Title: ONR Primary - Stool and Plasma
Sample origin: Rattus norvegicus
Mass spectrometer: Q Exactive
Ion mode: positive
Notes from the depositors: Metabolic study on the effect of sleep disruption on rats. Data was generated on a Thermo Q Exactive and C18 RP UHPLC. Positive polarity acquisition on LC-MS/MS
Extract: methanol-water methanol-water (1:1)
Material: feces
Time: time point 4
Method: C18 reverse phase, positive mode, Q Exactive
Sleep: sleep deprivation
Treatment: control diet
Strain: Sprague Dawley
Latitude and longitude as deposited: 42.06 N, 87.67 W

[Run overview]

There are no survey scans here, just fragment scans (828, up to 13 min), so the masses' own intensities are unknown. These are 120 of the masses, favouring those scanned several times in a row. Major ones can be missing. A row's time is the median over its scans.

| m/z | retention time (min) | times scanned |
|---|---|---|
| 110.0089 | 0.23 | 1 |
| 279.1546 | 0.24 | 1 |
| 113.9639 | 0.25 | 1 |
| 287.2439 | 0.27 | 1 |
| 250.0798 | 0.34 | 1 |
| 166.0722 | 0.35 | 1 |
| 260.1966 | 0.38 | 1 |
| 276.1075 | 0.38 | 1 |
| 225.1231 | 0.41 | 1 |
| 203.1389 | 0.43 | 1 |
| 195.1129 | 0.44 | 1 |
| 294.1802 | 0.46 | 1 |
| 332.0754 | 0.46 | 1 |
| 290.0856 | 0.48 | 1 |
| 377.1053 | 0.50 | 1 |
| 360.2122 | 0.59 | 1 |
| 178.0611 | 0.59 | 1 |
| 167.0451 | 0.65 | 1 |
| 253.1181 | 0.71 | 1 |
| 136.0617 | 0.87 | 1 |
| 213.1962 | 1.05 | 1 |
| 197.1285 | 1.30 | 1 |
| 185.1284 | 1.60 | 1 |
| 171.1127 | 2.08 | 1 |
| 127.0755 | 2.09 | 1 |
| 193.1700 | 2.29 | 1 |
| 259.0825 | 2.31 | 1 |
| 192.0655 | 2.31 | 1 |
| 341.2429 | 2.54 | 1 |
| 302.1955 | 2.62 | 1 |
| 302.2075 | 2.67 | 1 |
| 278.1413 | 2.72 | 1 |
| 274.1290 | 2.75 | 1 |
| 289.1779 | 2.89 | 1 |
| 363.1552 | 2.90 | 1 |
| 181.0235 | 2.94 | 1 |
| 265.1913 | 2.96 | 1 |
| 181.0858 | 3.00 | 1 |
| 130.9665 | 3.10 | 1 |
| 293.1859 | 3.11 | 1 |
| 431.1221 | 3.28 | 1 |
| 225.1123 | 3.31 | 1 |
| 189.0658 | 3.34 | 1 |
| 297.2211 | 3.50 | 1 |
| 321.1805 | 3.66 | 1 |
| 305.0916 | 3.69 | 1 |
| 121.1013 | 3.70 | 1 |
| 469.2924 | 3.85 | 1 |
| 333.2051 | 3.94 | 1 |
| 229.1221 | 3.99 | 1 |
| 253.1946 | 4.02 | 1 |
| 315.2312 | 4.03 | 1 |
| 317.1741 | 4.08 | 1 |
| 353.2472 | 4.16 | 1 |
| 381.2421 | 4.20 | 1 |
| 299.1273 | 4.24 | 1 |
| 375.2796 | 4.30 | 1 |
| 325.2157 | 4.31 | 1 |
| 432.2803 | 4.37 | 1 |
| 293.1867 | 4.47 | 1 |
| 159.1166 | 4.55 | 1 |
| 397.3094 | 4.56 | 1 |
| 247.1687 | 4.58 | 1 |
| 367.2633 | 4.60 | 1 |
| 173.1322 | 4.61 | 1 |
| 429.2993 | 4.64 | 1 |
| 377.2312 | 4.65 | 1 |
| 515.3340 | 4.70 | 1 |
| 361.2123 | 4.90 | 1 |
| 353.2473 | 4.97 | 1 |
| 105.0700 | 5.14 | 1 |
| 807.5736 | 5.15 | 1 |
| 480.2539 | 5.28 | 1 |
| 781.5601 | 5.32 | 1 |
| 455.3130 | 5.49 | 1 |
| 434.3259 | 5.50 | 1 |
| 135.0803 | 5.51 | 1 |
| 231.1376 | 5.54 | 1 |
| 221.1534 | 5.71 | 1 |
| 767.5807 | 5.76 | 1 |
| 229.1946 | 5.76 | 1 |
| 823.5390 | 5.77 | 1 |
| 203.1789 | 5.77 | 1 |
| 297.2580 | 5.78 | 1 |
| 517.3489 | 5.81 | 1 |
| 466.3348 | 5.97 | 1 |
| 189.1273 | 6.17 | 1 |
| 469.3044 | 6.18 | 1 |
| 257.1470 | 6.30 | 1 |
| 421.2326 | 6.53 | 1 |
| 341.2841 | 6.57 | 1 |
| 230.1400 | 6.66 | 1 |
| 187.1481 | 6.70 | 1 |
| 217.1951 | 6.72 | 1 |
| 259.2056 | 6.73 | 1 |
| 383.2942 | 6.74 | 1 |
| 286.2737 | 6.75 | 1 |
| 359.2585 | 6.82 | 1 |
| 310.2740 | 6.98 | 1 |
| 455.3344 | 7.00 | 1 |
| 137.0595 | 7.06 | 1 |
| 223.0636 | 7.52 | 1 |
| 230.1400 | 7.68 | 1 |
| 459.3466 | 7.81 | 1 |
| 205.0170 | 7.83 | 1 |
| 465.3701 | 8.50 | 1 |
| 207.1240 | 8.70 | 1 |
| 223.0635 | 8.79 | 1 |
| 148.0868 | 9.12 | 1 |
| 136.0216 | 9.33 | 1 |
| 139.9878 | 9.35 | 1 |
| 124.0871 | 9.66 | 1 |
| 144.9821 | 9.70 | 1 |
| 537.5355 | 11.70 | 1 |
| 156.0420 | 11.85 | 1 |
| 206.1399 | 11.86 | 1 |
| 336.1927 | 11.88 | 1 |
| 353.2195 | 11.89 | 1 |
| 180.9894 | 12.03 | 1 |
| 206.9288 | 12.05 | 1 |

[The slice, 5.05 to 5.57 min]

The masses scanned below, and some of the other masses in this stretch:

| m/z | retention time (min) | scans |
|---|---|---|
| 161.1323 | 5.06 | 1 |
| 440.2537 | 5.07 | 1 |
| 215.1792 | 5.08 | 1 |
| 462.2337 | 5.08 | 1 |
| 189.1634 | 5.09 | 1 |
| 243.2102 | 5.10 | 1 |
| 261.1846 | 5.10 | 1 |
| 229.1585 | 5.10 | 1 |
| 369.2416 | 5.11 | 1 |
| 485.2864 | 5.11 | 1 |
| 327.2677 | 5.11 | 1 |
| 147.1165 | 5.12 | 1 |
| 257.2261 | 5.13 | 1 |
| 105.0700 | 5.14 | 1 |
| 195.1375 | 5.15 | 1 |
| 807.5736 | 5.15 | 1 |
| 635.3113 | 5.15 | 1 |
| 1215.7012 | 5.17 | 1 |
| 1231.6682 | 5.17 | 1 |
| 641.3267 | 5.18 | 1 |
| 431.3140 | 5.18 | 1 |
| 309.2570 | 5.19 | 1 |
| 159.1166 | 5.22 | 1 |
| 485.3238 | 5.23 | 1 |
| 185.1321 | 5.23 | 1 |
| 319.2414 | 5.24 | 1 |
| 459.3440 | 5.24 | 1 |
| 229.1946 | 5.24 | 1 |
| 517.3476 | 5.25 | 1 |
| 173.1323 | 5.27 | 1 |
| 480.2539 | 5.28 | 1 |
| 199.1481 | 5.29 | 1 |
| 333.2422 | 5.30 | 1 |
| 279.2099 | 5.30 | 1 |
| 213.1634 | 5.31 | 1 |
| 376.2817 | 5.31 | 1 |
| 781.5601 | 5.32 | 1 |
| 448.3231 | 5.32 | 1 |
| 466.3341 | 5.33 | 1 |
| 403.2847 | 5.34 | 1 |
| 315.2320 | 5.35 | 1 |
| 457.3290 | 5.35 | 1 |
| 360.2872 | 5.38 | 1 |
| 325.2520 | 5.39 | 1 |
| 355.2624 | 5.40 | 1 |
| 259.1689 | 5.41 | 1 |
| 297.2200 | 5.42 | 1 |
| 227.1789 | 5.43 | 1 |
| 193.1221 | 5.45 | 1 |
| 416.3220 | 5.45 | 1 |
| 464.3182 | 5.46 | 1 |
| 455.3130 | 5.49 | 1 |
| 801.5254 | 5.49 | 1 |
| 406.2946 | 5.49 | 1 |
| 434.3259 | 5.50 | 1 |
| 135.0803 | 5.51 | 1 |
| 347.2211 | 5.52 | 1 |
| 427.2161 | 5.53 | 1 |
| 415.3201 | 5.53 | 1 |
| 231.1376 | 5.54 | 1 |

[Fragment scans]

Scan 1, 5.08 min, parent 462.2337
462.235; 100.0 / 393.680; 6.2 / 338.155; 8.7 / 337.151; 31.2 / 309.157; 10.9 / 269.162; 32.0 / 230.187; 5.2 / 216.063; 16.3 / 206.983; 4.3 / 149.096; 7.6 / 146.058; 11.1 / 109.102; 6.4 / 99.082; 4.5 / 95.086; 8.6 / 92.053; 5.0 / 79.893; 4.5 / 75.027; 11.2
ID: Small ions: 149.096 C10H13O+, 109.102 C8H13+, 95.086 C7H11+.

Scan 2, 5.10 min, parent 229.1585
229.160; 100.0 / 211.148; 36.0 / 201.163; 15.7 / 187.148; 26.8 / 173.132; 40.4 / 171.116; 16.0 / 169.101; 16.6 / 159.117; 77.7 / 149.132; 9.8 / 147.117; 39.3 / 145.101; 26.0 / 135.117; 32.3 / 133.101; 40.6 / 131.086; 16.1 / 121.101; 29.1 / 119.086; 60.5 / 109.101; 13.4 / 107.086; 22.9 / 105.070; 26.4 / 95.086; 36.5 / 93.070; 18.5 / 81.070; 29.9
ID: The ion is C16H21O+.
Fragment ions: m/z 229.160 C16H21O+ precursor | m/z 211.148 C16H19+ (loss of H2O) | m/z 201.163 C15H21+ (loss of CO) | m/z 187.148 C14H19+ (loss of C2H2O) | m/z 173.132 C13H17+ (loss of C3H4O) | m/z 171.116 C13H15+ (loss of C3H6O) | m/z 169.101 C13H13+ (loss of C3H8O) | m/z 159.117 C12H15+ (loss of C4H6O) | m/z 149.132 C11H17+ (loss of C5H4O) | m/z 147.117 C11H15+ (loss of C5H6O) | m/z 145.101 C11H13+ (loss of C5H8O) | m/z 135.117 C10H15+ (loss of C6H6O) | m/z 133.101 C10H13+ (loss of C6H8O) | m/z 131.086 C10H11+ (loss of C6H10O) | m/z 121.101 C9H13+ (loss of C7H8O) | m/z 119.086 C9H11+ (loss of C7H10O) | m/z 109.101 C8H13+ (loss of C8H8O) | m/z 107.086 C8H11+ (loss of C8H10O) | m/z 105.070 C8H9+ (loss of C8H12O) | m/z 95.086 C7H11+ (loss of C9H10O) | m/z 93.070 C7H9+ (loss of C9H12O) | m/z 81.070 C6H9+ (loss of C10H12O)

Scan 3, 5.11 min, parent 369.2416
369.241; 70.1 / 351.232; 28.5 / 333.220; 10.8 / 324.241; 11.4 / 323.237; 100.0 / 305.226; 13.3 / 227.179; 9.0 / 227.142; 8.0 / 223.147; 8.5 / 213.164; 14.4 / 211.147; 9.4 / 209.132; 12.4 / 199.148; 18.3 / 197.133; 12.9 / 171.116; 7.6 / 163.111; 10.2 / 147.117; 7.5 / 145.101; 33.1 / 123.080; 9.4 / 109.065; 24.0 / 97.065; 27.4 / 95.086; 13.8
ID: The ion is C24H33O3+. Class: Steroids and steroid derivatives.
Structure candidates for C24H34O4 [M+H-H2O]+, most likely first: 3,12-Dioxochol-4-en-24-oic Acid, CC(CCC(=O)O)C1CCC2C3CCC4=CC(=O)CCC4(C)C3CC(=O)C12C 17% | other 83%
Fragment ions: m/z 369.241 C24H33O3+ precursor | m/z 351.232 C24H31O2+ (loss of H2O) | m/z 323.237 C23H31O+ (loss of CH2O2) | m/z 305.226 C23H29+ (loss of CH2O2 + H2O) | m/z 227.142 C16H19O+ (loss of C8H14O2) | m/z 223.147 C17H19+ (loss of C7H14O3) | m/z 213.164 C16H21+ (loss of C8H12O3) | m/z 211.147 C16H19+ (loss of C8H14O3) | m/z 209.132 C16H17+ (loss of C8H16O3) | m/z 199.148 C15H19+ (loss of C9H14O3) | m/z 197.133 C15H17+ (loss of C9H16O3) | m/z 171.116 C13H15+ (loss of C11H18O3) | m/z 163.111 C11H15O+ | m/z 147.117 C11H15+ | m/z 145.101 C11H13+ | m/z 123.080 C8H11O+ | m/z 109.065 C7H9O+ | m/z 97.065 C6H9O+ | m/z 95.086 C7H11+

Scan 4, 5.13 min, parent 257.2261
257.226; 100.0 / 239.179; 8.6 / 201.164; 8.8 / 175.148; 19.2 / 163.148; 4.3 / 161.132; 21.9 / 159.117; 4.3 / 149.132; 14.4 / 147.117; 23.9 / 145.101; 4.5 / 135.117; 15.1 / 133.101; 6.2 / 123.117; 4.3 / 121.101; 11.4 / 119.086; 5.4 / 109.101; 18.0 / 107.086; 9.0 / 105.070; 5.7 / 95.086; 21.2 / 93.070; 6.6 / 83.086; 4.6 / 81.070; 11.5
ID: The ion is C19H29+. Class: Steroids and steroid derivatives.
Structure candidates, most likely first: Androstane-3,17-diol, CC12CCC3C(CCC4CC(O)CCC43C)C1CCC2O as [M+H-2H2O]+ 17% | CC12CCCC1C1CC=C3CC(O)CCC3(C)C1CC2 as [M+H-H2O]+ 9% | CC12CCCC=C1CCC1C2CCC2(C)C(O)CCC12 as [M+H-H2O]+ 9% | other 65%
Fragment ions: m/z 257.226 C19H29+ precursor | m/z 201.164 C15H21+ (loss of C4H8) | m/z 175.148 C13H19+ (loss of C6H10) | m/z 163.148 C12H19+ (loss of C7H10) | m/z 161.132 C12H17+ (loss of C7H12) | m/z 159.117 C12H15+ (loss of C7H14) | m/z 149.132 C11H17+ (loss of C8H12) | m/z 147.117 C11H15+ (loss of C8H14) | m/z 145.101 C11H13+ (loss of C8H16) | m/z 135.117 C10H15+ (loss of C9H14) | m/z 133.101 C10H13+ (loss of C9H16) | m/z 123.117 C9H15+ (loss of C10H14) | m/z 121.101 C9H13+ (loss of C10H16) | m/z 119.086 C9H11+ (loss of C10H18) | m/z 109.101 C8H13+ (loss of C11H16) | m/z 107.086 C8H11+ (loss of C11H18) | m/z 105.070 C8H9+ (loss of C11H20) | m/z 95.086 C7H11+ (loss of C12H18) | m/z 93.070 C7H9+ (loss of C12H20) | m/z 83.086 C6H11+ (loss of C13H18) | m/z 81.070 C6H9+ (loss of C13H20)

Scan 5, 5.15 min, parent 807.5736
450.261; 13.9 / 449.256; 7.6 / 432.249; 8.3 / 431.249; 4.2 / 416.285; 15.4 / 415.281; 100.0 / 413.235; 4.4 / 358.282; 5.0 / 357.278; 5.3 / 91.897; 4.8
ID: The ion is C48H80NaO8+. Class: Steroids and steroid derivatives.
Fragment ions: m/z 415.281 C24H40NaO4+ | m/z 357.278 C22H38NaO2+

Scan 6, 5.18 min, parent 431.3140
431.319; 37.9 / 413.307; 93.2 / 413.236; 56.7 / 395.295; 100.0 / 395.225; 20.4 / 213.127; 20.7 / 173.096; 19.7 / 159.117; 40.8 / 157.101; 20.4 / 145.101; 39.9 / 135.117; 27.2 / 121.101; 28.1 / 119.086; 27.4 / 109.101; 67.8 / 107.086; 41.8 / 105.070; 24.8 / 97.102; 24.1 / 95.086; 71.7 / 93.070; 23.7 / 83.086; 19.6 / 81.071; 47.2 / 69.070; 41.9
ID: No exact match. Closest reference: Deoxycholic acid, CC(CCC(=O)O)C1CCC2C3CCC4CC(O)CCC4(C)C3CC(O)C12C ([M+H-H2O]+ 375.2894), shifted by +56.0262 (+C3H4O). 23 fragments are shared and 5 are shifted. That gives C27H43O4+. The link is tentative.
Fragment ions: m/z 431.319 C27H43O4+ precursor | m/z 413.307 C27H41O3+ (loss of H2O) | m/z 395.295 C27H39O2+ (loss of 2 H2O) | m/z 213.127 C15H17O+ | m/z 159.117 C12H15+ | m/z 157.101 C12H13+ | m/z 145.101 C11H13+ | m/z 135.117 C10H15+ | m/z 121.101 C9H13+ | m/z 119.086 C9H11+ | m/z 109.101 C8H13+ | m/z 107.086 C8H11+ | m/z 105.070 C8H9+ | m/z 95.086 C7H11+ | m/z 93.070 C7H9+ | m/z 83.086 C6H11+ | m/z 81.071 C6H9+ | m/z 69.070 C5H9+

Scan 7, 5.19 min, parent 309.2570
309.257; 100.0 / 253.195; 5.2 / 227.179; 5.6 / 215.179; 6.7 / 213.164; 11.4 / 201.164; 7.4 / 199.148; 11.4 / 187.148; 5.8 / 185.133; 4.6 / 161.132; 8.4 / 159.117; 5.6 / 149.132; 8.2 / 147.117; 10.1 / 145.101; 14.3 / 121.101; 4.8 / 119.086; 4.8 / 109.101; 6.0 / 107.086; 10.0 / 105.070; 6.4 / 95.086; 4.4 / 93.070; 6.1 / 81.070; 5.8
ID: The ion is C23H33+. Another ion of the same compound would help confirm this.
Fragment ions: m/z 309.257 C23H33+ precursor | m/z 253.195 C19H25+ (loss of C4H8) | m/z 227.179 C17H23+ (loss of C6H10) | m/z 215.179 C16H23+ (loss of C7H10) | m/z 213.164 C16H21+ (loss of C7H12) | m/z 201.164 C15H21+ (loss of C8H12) | m/z 199.148 C15H19+ (loss of C8H14) | m/z 187.148 C14H19+ (loss of C9H14) | m/z 185.133 C14H17+ (loss of C9H16) | m/z 161.132 C12H17+ (loss of C11H16) | m/z 159.117 C12H15+ (loss of C11H18) | m/z 149.132 C11H17+ (loss of C12H16) | m/z 147.117 C11H15+ (loss of C12H18) | m/z 145.101 C11H13+ (loss of C12H20) | m/z 121.101 C9H13+ (loss of C14H20) | m/z 119.086 C9H11+ (loss of C14H22) | m/z 109.101 C8H13+ | m/z 107.086 C8H11+ | m/z 105.070 C8H9+ | m/z 95.086 C7H11+ | m/z 93.070 C7H9+ | m/z 81.070 C6H9+

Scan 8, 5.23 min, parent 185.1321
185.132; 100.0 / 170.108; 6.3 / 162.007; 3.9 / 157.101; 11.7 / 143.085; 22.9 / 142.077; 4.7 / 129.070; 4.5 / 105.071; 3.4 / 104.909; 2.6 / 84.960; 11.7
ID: The ion is C14H17+.
Fragment ions: m/z 185.132 C14H17+ precursor | m/z 170.108 C13H14+• | m/z 157.101 C12H13+ (loss of C2H4) | m/z 143.085 C11H11+ (loss of C3H6) | m/z 142.077 C11H10+• | m/z 129.070 C10H9+ (loss of C4H8) | m/z 105.071 C8H9+ (loss of C6H8)

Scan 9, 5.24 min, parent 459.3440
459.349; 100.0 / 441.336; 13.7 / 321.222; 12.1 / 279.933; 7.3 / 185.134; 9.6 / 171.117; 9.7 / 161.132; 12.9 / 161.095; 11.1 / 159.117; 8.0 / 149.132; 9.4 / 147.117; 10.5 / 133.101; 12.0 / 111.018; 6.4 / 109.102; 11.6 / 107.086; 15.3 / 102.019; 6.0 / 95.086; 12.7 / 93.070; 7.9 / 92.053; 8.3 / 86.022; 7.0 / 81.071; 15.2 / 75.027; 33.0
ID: Small ions: 171.117 C13H15+, 161.132 C12H17+, 159.117 C12H15+, 149.132 C11H17+, 147.117 C11H15+, 133.101 C10H13+, 109.102 C8H13+, 107.086 C8H11+, 102.019 C3H4NO3+, 95.086 C7H11+, 93.070 C7H9+.

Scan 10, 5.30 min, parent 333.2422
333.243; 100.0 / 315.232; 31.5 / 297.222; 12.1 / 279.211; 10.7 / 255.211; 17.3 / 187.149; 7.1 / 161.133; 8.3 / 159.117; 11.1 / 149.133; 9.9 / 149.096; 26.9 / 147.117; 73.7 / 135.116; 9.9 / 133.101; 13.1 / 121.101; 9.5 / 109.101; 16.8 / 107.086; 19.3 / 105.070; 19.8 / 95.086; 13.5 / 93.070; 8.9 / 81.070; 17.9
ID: C21H33O3+; most likely C21H32O3 as [M+H]+. No structure assigned.
Structure candidates for C21H32O3 [M+H]+, most likely first: Alfaxalone, CC(=O)C1CCC2C3CCC4CC(O)CCC4(C)C3C(=O)CC12C 24% | CC(=O)C1CCC2C3CCC4CCC(O)CC4(C)C3C(=O)CC12C 6% | CC(=O)C1CCC2C3CCC4CCCC(O)C4(C)C3C(=O)CC12C 5% | CC(=O)C1CCC2C3CCC4CC(O)C(=O)CC4(C)C3CCC12C 5% | CC(=O)C1CCC2(C)C(CCC3C4CCC(=O)OC4(C)CCC32)C1 (in silico) 3% | other 57%
Fragment ions: m/z 333.243 C21H33O3+ precursor | m/z 315.232 C21H31O2+ (loss of H2O) | m/z 297.222 C21H29O+ (loss of 2 H2O) | m/z 279.211 C21H27+ (loss of 3 H2O) | m/z 255.211 C19H27+ (loss of C2H6O3) | m/z 187.149 C14H19+ (loss of C7H14O3) | m/z 161.133 C12H17+ (loss of C9H16O3) | m/z 159.117 C12H15+ (loss of C9H18O3) | m/z 149.133 C11H17+ (loss of C10H16O3) | m/z 149.096 C10H13O+ (loss of C11H20O2) | m/z 147.117 C11H15+ (loss of C10H18O3) | m/z 135.116 C10H15+ (loss of C11H18O3) | m/z 133.101 C10H13+ | m/z 121.101 C9H13+ | m/z 109.101 C8H13+ | m/z 107.086 C8H11+ | m/z 105.070 C8H9+ | m/z 95.086 C7H11+ | m/z 93.070 C7H9+ | m/z 81.070 C6H9+

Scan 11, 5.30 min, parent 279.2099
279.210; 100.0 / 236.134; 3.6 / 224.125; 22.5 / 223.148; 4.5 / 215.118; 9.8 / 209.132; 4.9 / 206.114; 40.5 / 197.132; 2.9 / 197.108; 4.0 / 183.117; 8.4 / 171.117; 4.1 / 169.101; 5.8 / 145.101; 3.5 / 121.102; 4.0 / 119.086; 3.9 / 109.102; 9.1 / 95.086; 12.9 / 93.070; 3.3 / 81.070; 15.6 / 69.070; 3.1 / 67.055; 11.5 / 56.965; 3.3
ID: Best ion formula, uncertain: C21H27+. Possibly formed in the source.

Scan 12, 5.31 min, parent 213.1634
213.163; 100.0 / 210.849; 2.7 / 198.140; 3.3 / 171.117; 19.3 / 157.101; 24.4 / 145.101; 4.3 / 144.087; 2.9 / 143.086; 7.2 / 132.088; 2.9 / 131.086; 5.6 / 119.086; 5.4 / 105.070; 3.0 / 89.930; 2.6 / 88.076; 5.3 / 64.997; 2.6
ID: The ion is C16H21+.
Structure candidates for C16H22O [M+H-H2O]+, most likely first: 1,4a-dimethyl-2,3,4,9,10,10a-hexahydrophenanthren-1-ol, CC1(O)CCCC2(C)c3ccccc3CCC12 13% | 1,1,4a-trimethyl-3,4,9,9a-tetrahydro-2H-fluoren-9-ol, CC1(C)CCCC2(C)c3ccccc3C(O)C12 7% | 2,4a-dimethyl-1,3,4,9,10,10a-hexahydrophenanthren-2-ol, CC1(O)CCC2(C)c3ccccc3CCC2C1 5% | other 75%
Fragment ions: m/z 213.163 C16H21+ precursor | m/z 198.140 C15H18+• | m/z 171.117 C13H15+ (loss of C3H6) | m/z 157.101 C12H13+ (loss of C4H8) | m/z 145.101 C11H13+ (loss of C5H8) | m/z 143.086 C11H11+ (loss of C5H10) | m/z 131.086 C10H11+ (loss of C6H10) | m/z 119.086 C9H11+ (loss of C7H10) | m/z 105.070 C8H9+ (loss of C8H12)

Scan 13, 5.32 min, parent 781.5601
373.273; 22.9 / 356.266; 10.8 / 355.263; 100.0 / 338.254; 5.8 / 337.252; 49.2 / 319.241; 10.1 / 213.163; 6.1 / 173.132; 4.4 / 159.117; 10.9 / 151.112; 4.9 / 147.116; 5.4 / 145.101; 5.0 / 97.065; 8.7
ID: The ion is C48H77O8+. Class: Steroids and steroid derivatives.
Fragment ions: m/z 373.273 C24H37O3+ | m/z 355.263 C24H35O2+ | m/z 337.252 C24H33O+ | m/z 319.241 C24H31+ | m/z 213.163 C16H21+ | m/z 173.132 C13H17+ | m/z 159.117 C12H15+ | m/z 151.112 C10H15O+ | m/z 147.116 C11H15+ | m/z 145.101 C11H13+ | m/z 97.065 C6H9O+

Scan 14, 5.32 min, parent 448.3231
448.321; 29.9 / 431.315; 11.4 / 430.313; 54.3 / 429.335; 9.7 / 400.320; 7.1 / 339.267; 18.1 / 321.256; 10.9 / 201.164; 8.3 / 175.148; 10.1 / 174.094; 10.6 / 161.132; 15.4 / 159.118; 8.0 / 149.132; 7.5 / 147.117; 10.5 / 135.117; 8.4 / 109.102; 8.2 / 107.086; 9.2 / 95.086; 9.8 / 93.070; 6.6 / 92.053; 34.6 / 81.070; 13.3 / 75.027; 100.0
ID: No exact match. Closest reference: Met-HDCA, CSCCC(NC(=O)CCC(C)C1CCC2C3CC(O)C4CC(O)CCC4(C)C3CCC12C)C(=O)O ([M+H-H2O]+ 506.3299), shifted by -58.0055 (-C2H2O2). 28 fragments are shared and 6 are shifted. That gives C27H46NO2S+. Treat the relationship as a lead only.
Fragment ions: m/z 448.321 C27H46NO2S+ precursor | m/z 430.313 C27H44NOS+ (loss of H2O) | m/z 201.164 C15H21+ | m/z 175.148 C13H19+ | m/z 174.094 C8H16NOS+ | m/z 161.132 C12H17+ | m/z 159.118 C12H15+ | m/z 149.132 C11H17+ | m/z 147.117 C11H15+ | m/z 135.117 C10H15+ | m/z 109.102 C8H13+ | m/z 107.086 C8H11+ | m/z 95.086 C7H11+ | m/z 93.070 C7H9+ | m/z 92.053 C3H10NS+ | m/z 81.070 C6H9+ | m/z 75.027 C3H7S+

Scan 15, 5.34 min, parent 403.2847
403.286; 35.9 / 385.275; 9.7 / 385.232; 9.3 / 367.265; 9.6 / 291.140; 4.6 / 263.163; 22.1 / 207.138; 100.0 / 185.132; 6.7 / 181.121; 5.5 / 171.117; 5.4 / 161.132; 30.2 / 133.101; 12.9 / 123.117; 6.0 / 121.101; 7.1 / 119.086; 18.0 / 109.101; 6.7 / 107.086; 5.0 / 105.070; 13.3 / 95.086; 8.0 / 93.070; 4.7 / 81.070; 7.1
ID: Precursor ion composition C25H39O4+; no structure assigned.
Fragment ions: m/z 403.286 C25H39O4+ precursor | m/z 385.275 C25H37O3+ (loss of H2O) | m/z 207.138 C13H19O2+ (loss of C12H20O2) | m/z 185.132 C14H17+ | m/z 171.117 C13H15+ | m/z 161.132 C12H17+ | m/z 133.101 C10H13+ | m/z 123.117 C9H15+ | m/z 121.101 C9H13+ | m/z 119.086 C9H11+ | m/z 109.101 C8H13+ | m/z 107.086 C8H11+ | m/z 105.070 C8H9+ | m/z 95.086 C7H11+ | m/z 93.070 C7H9+ | m/z 81.070 C6H9+

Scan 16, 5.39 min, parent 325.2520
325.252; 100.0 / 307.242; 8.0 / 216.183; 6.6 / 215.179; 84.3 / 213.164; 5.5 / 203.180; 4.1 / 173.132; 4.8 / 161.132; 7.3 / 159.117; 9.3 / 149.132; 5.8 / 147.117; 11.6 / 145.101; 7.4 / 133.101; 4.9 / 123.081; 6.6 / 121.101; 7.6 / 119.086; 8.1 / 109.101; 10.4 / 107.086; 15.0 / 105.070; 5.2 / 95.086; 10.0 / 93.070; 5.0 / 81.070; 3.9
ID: The ion is C23H33O+.
Fragment ions: m/z 325.252 C23H33O+ precursor | m/z 307.242 C23H31+ (loss of H2O) | m/z 215.179 C16H23+ (loss of C7H10O) | m/z 213.164 C16H21+ (loss of C7H12O) | m/z 203.180 C15H23+ (loss of C8H10O) | m/z 173.132 C13H17+ (loss of C10H16O) | m/z 161.132 C12H17+ (loss of C11H16O) | m/z 159.117 C12H15+ (loss of C11H18O) | m/z 149.132 C11H17+ (loss of C12H16O) | m/z 147.117 C11H15+ (loss of C12H18O) | m/z 145.101 C11H13+ (loss of C12H20O) | m/z 133.101 C10H13+ (loss of C13H20O) | m/z 123.081 C8H11O+ | m/z 121.101 C9H13+ | m/z 119.086 C9H11+ | m/z 109.101 C8H13+ | m/z 107.086 C8H11+ | m/z 105.070 C8H9+ | m/z 95.086 C7H11+ | m/z 93.070 C7H9+ | m/z 81.070 C6H9+

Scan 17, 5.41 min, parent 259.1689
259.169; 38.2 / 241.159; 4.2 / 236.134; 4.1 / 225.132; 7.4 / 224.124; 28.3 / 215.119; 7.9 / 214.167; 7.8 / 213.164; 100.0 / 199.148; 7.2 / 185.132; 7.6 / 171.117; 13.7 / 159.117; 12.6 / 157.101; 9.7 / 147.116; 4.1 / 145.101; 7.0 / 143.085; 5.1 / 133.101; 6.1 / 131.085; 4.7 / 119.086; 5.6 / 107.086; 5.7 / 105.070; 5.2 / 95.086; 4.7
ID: The ion is C17H23O2+.
Fragment ions: m/z 259.169 C17H23O2+ precursor | m/z 241.159 C17H21O+ (loss of H2O) | m/z 213.164 C16H21+ (loss of CH2O2) | m/z 199.148 C15H19+ (loss of C2H4O2) | m/z 185.132 C14H17+ (loss of C3H6O2) | m/z 171.117 C13H15+ (loss of C4H8O2) | m/z 159.117 C12H15+ (loss of C5H8O2) | m/z 157.101 C12H13+ (loss of C5H10O2) | m/z 147.116 C11H15+ (loss of C6H8O2) | m/z 145.101 C11H13+ (loss of C6H10O2) | m/z 143.085 C11H11+ (loss of C6H12O2) | m/z 133.101 C10H13+ (loss of C7H10O2) | m/z 131.085 C10H11+ (loss of C7H12O2) | m/z 119.086 C9H11+ (loss of C8H12O2) | m/z 107.086 C8H11+ (loss of C9H12O2) | m/z 105.070 C8H9+ (loss of C9H14O2) | m/z 95.086 C7H11+ (loss of C10H12O2)

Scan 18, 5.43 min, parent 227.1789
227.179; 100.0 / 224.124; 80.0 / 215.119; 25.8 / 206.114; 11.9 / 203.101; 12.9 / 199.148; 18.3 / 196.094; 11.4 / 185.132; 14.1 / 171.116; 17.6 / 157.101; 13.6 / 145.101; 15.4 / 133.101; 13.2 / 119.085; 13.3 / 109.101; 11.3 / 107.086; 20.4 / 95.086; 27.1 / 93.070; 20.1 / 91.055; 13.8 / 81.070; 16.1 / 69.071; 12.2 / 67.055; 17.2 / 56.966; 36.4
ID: Best ion formula, uncertain: C17H23+.
Fragment ions: m/z 227.179 C17H23+ precursor | m/z 199.148 C15H19+ (loss of C2H4) | m/z 185.132 C14H17+ (loss of C3H6) | m/z 171.116 C13H15+ (loss of C4H8) | m/z 157.101 C12H13+ (loss of C5H10) | m/z 145.101 C11H13+ (loss of C6H10) | m/z 133.101 C10H13+ (loss of C7H10) | m/z 119.085 C9H11+ (loss of C8H12) | m/z 109.101 C8H13+ (loss of C9H10) | m/z 107.086 C8H11+ (loss of C9H12) | m/z 95.086 C7H11+ (loss of C10H12) | m/z 93.070 C7H9+ (loss of C10H14) | m/z 91.055 C7H7+ (loss of C10H16) | m/z 81.070 C6H9+ (loss of C11H14) | m/z 69.071 C5H9+ (loss of C12H14) | m/z 67.055 C5H7+ (loss of C12H16)

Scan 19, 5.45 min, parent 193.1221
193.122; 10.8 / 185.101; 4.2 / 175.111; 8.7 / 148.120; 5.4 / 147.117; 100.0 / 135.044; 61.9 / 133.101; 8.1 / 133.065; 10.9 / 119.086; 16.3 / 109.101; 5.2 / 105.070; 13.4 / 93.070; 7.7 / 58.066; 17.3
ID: C12H17O2+; most likely C12H16O2 as [M+H]+. No structure assigned.
Fragment ions: m/z 193.122 C12H17O2+ precursor | m/z 175.111 C12H15O+ (loss of H2O) | m/z 147.117 C11H15+ (loss of CH2O2) | m/z 135.044 C8H7O2+ (loss of C4H10) | m/z 133.101 C10H13+ (loss of C2H4O2) | m/z 133.065 C9H9O+ (loss of C3H8O) | m/z 119.086 C9H11+ (loss of C3H6O2) | m/z 109.101 C8H13+ (loss of C4H4O2) | m/z 105.070 C8H9+ (loss of C4H8O2) | m/z 93.070 C7H9+ (loss of C5H8O2)

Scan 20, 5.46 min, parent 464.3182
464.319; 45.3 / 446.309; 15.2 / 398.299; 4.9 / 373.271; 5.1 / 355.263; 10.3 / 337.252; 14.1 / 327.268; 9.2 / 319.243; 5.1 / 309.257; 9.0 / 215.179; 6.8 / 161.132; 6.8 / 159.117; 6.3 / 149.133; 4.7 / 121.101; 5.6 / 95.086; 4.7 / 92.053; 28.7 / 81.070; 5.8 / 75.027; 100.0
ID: C27H46NO3S+; most likely C27H45NO3S as [M+H]+. No structure assigned. Class: Steroids and steroid derivatives.
Structure candidates for C27H45NO3S [M+H]+, most likely first: CSCCNC(=O)CCC(C)C1CCC2C3C(=O)CC4CC(O)CCC4(C)C3CCC12C (in silico) 15% | other 85%
Fragment ions: m/z 464.319 C27H46NO3S+ precursor | m/z 446.309 C27H44NO2S+ (loss of H2O) | m/z 355.263 C24H35O2+ | m/z 337.252 C24H33O+ | m/z 327.268 C23H35O+ (loss of C4H11NO2S) | m/z 319.243 C24H31+ | m/z 309.257 C23H33+ | m/z 161.132 C12H17+ | m/z 159.117 C12H15+ | m/z 149.133 C11H17+ | m/z 121.101 C9H13+ | m/z 95.086 C7H11+ | m/z 92.053 C3H10NS+ | m/z 81.070 C6H9+ | m/z 75.027 C3H7S+

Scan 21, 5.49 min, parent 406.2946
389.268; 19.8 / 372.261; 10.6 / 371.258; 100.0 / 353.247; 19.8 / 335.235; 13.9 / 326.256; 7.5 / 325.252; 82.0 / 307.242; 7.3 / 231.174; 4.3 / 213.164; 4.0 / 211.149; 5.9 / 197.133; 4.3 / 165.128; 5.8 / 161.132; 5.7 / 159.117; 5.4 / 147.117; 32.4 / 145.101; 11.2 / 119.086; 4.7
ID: C24H40NO4+; most likely C24H36O4 as [M+NH4]+. No structure assigned. Class: Steroids and steroid derivatives.
Structure candidates for C24H36O4 [M+NH4]+, most likely first: 3,12-Diketocholanic acid, CC(CCC(=O)O)C1CCC2C3CCC4CC(=O)CCC4(C)C3CC(=O)C12C 45% | 3,7-Diketocholanic acid, CC(CCC(=O)O)C1CCC2C3C(=O)CC4CC(=O)CCC4(C)C3CCC12C 7% | other 48%
Fragment ions: m/z 389.268 C24H37O4+ (loss of NH3) | m/z 371.258 C24H35O3+ (loss of H2O + NH3) | m/z 353.247 C24H33O2+ (loss of 2 H2O + NH3) | m/z 325.252 C23H33O+ | m/z 307.242 C23H31+ | m/z 231.174 C16H23O+ (loss of C8H17NO3) | m/z 213.164 C16H21+ (loss of C8H19NO4) | m/z 211.149 C16H19+ | m/z 197.133 C15H17+ | m/z 165.128 C11H17O+ | m/z 161.132 C12H17+ | m/z 159.117 C12H15+ | m/z 147.117 C11H15+ | m/z 145.101 C11H13+ | m/z 119.086 C9H11+

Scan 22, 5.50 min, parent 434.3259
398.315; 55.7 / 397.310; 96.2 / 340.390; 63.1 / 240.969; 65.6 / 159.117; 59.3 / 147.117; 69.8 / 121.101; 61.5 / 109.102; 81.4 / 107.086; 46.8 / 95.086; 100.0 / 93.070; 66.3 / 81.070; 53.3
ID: The ion is C26H44NO4+.
Fragment ions: m/z 159.117 C12H15+ | m/z 147.117 C11H15+ | m/z 121.101 C9H13+ | m/z 109.102 C8H13+ | m/z 107.086 C8H11+ | m/z 95.086 C7H11+ | m/z 93.070 C7H9+ | m/z 81.070 C6H9+

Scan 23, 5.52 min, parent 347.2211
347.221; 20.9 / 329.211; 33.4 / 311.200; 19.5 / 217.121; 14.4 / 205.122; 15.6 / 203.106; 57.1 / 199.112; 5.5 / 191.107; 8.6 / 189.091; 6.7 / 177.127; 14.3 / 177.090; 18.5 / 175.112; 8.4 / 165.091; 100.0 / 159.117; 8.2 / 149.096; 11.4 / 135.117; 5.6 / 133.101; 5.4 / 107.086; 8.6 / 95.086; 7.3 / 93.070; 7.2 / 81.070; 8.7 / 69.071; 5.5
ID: C21H31O4+; most likely C21H30O4 as [M+H]+. No structure assigned.
Structure candidates for C21H30O4 [M+H]+, most likely first: Cc1c(C)c2c(c(C)c1O)C=CC(C)(CCCC(C)CCC(=O)O)O2 (in silico) 13% | other 87%
Fragment ions: m/z 347.221 C21H31O4+ precursor | m/z 329.211 C21H29O3+ (loss of H2O) | m/z 311.200 C21H27O2+ (loss of 2 H2O) | m/z 205.122 C13H17O2+ (loss of C8H14O2) | m/z 203.106 C13H15O2+ (loss of C8H16O2) | m/z 199.112 C14H15O+ (loss of C7H16O3) | m/z 191.107 C12H15O2+ (loss of C9H16O2) | m/z 189.091 C12H13O2+ (loss of C9H18O2) | m/z 177.127 C12H17O+ (loss of C9H14O3) | m/z 177.090 C11H13O2+ (loss of C10H18O2) | m/z 175.112 C12H15O+ (loss of C9H16O3) | m/z 165.091 C10H13O2+ (loss of C11H18O2) | m/z 159.117 C12H15+ (loss of C9H16O4) | m/z 149.096 C10H13O+ (loss of C11H18O3) | m/z 135.117 C10H15+ | m/z 133.101 C10H13+ | m/z 107.086 C8H11+ | m/z 95.086 C7H11+ | m/z 93.070 C7H9+ | m/z 81.070 C6H9+ | m/z 69.071 C5H9+

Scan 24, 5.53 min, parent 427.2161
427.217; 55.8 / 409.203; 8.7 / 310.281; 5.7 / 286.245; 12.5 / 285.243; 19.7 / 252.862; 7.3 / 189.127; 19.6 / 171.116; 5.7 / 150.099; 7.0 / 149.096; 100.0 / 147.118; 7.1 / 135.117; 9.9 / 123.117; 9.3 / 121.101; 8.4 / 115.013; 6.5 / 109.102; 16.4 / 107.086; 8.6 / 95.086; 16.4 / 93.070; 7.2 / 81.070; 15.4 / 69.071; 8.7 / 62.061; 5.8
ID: Tentative formulas, best first: C18H35O11+, score 0.74. If right, neutral C18H34O11, [M+H]+. Assuming C18H35O11+: fragment formulas: 189.127 C13H17O+, 149.096 C10H13O+, 147.118 C11H15+, 135.117 C10H15+, 123.117 C9H15+, 121.101 C9H13+, 109.102 C8H13+, 107.086 C8H11+, 95.086 C7H11+, 93.070 C7H9+, 81.070 C6H9+, 69.071 C5H9+.

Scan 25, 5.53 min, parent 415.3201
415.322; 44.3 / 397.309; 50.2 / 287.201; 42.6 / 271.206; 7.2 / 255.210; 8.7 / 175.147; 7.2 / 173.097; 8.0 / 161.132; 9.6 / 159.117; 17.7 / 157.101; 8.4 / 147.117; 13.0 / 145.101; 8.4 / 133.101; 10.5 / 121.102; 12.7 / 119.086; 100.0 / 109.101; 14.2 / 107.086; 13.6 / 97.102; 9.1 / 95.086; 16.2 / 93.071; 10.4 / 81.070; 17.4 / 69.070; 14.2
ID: The ion is C27H43O3+.
Fragment ions: m/z 415.322 C27H43O3+ precursor | m/z 287.201 C19H27O2+ (loss of C8H16O) | m/z 271.206 C19H27O+ (loss of C8H16O2) | m/z 173.097 C12H13O+ | m/z 161.132 C12H17+ | m/z 159.117 C12H15+ | m/z 157.101 C12H13+ | m/z 147.117 C11H15+ | m/z 145.101 C11H13+ | m/z 133.101 C10H13+ | m/z 121.102 C9H13+ | m/z 119.086 C9H11+ | m/z 109.101 C8H13+ | m/z 107.086 C8H11+ | m/z 97.102 C7H13+ | m/z 95.086 C7H11+ | m/z 93.071 C7H9+ | m/z 81.070 C6H9+ | m/z 69.070 C5H9+

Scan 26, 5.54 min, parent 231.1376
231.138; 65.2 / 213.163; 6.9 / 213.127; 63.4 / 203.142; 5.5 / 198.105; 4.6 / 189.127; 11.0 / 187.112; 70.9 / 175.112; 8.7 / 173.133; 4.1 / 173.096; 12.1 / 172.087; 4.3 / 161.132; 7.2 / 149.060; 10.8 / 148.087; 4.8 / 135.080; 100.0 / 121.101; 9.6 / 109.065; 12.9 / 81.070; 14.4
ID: The ion is C15H19O2+.
Fragment ions: m/z 231.138 C15H19O2+ precursor | m/z 213.127 C15H17O+ (loss of H2O) | m/z 203.142 C14H19O+ (loss of CO) | m/z 189.127 C13H17O+ (loss of C2H2O) | m/z 187.112 C13H15O+ (loss of C2H4O) | m/z 175.112 C12H15O+ (loss of C3H4O) | m/z 173.133 C13H17+ (loss of C2H2O2) | m/z 173.096 C12H13O+ (loss of C3H6O) | m/z 161.132 C12H17+ (loss of C3H2O2) | m/z 149.060 C9H9O2+ (loss of C6H10) | m/z 135.080 C9H11O+ (loss of C6H8O) | m/z 121.101 C9H13+ (loss of C6H6O2) | m/z 109.065 C7H9O+ (loss of C8H10O) | m/z 81.070 C6H9+ (loss of C9H10O2)

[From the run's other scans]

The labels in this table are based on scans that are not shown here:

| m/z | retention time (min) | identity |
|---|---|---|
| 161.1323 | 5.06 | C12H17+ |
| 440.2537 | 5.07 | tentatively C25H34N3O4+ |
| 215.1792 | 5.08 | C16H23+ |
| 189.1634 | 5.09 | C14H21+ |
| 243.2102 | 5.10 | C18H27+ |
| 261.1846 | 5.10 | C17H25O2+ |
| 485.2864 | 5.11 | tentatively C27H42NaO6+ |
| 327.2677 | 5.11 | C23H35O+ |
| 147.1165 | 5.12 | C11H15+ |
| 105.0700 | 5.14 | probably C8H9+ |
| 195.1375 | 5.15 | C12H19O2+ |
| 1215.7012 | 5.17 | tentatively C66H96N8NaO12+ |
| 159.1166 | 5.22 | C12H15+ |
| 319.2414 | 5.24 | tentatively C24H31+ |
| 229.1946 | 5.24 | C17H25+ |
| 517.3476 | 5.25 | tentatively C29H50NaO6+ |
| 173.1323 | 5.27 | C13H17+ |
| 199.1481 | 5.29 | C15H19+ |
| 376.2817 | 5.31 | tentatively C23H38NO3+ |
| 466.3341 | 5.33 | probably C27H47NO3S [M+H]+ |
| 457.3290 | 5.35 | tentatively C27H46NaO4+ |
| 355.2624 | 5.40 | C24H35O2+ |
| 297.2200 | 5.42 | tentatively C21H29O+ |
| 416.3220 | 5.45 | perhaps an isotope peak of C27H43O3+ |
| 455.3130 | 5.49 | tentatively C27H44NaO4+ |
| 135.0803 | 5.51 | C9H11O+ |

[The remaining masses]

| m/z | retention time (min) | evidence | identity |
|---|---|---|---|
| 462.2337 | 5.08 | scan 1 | unknown |
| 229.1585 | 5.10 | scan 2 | C16H21O+ |
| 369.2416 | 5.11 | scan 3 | C24H33O3+ |
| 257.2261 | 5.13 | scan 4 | C19H29+ |
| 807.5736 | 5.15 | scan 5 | C48H80NaO8+ |
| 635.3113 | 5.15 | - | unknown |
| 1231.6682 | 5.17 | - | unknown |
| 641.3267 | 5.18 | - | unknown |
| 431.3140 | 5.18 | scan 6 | C27H43O4+ |
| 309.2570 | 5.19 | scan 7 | probably C23H33+ |
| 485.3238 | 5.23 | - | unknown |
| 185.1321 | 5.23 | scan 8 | C14H17+ |
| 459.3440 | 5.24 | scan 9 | unknown |
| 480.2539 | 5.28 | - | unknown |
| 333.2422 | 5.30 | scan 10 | probably C21H32O3 [M+H]+ |
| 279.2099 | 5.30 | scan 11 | tentatively C21H27+ |
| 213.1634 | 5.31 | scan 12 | C16H21+ |
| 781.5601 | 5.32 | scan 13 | C48H77O8+ |
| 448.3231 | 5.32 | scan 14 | C27H46NO2S+ |
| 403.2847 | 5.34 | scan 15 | C25H39O4+ |
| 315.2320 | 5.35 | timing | probably [M+H-H2O]+ of the molecule that gives 333.2422 (C21H32O3) |
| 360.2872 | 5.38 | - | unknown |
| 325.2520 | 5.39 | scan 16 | C23H33O+ |
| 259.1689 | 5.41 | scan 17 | C17H23O2+ |
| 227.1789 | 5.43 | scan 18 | tentatively C17H23+ |
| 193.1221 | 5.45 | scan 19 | probably C12H16O2 [M+H]+ |
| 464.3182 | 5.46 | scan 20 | probably C27H45NO3S [M+H]+ |
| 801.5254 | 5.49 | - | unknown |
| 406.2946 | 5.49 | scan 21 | probably C24H36O4 [M+NH4]+ |
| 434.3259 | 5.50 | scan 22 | C26H44NO4+ |
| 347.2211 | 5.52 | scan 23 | probably C21H30O4 [M+H]+ |
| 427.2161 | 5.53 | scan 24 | unknown |
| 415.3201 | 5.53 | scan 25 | C27H43O3+ |
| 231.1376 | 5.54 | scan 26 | C15H19O2+ |

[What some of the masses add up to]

- At 5.30 min, 2 masses probably come from one molecule, C21H32O3: 333.2422 [M+H]+ and 315.2320 [M+H-H2O]+.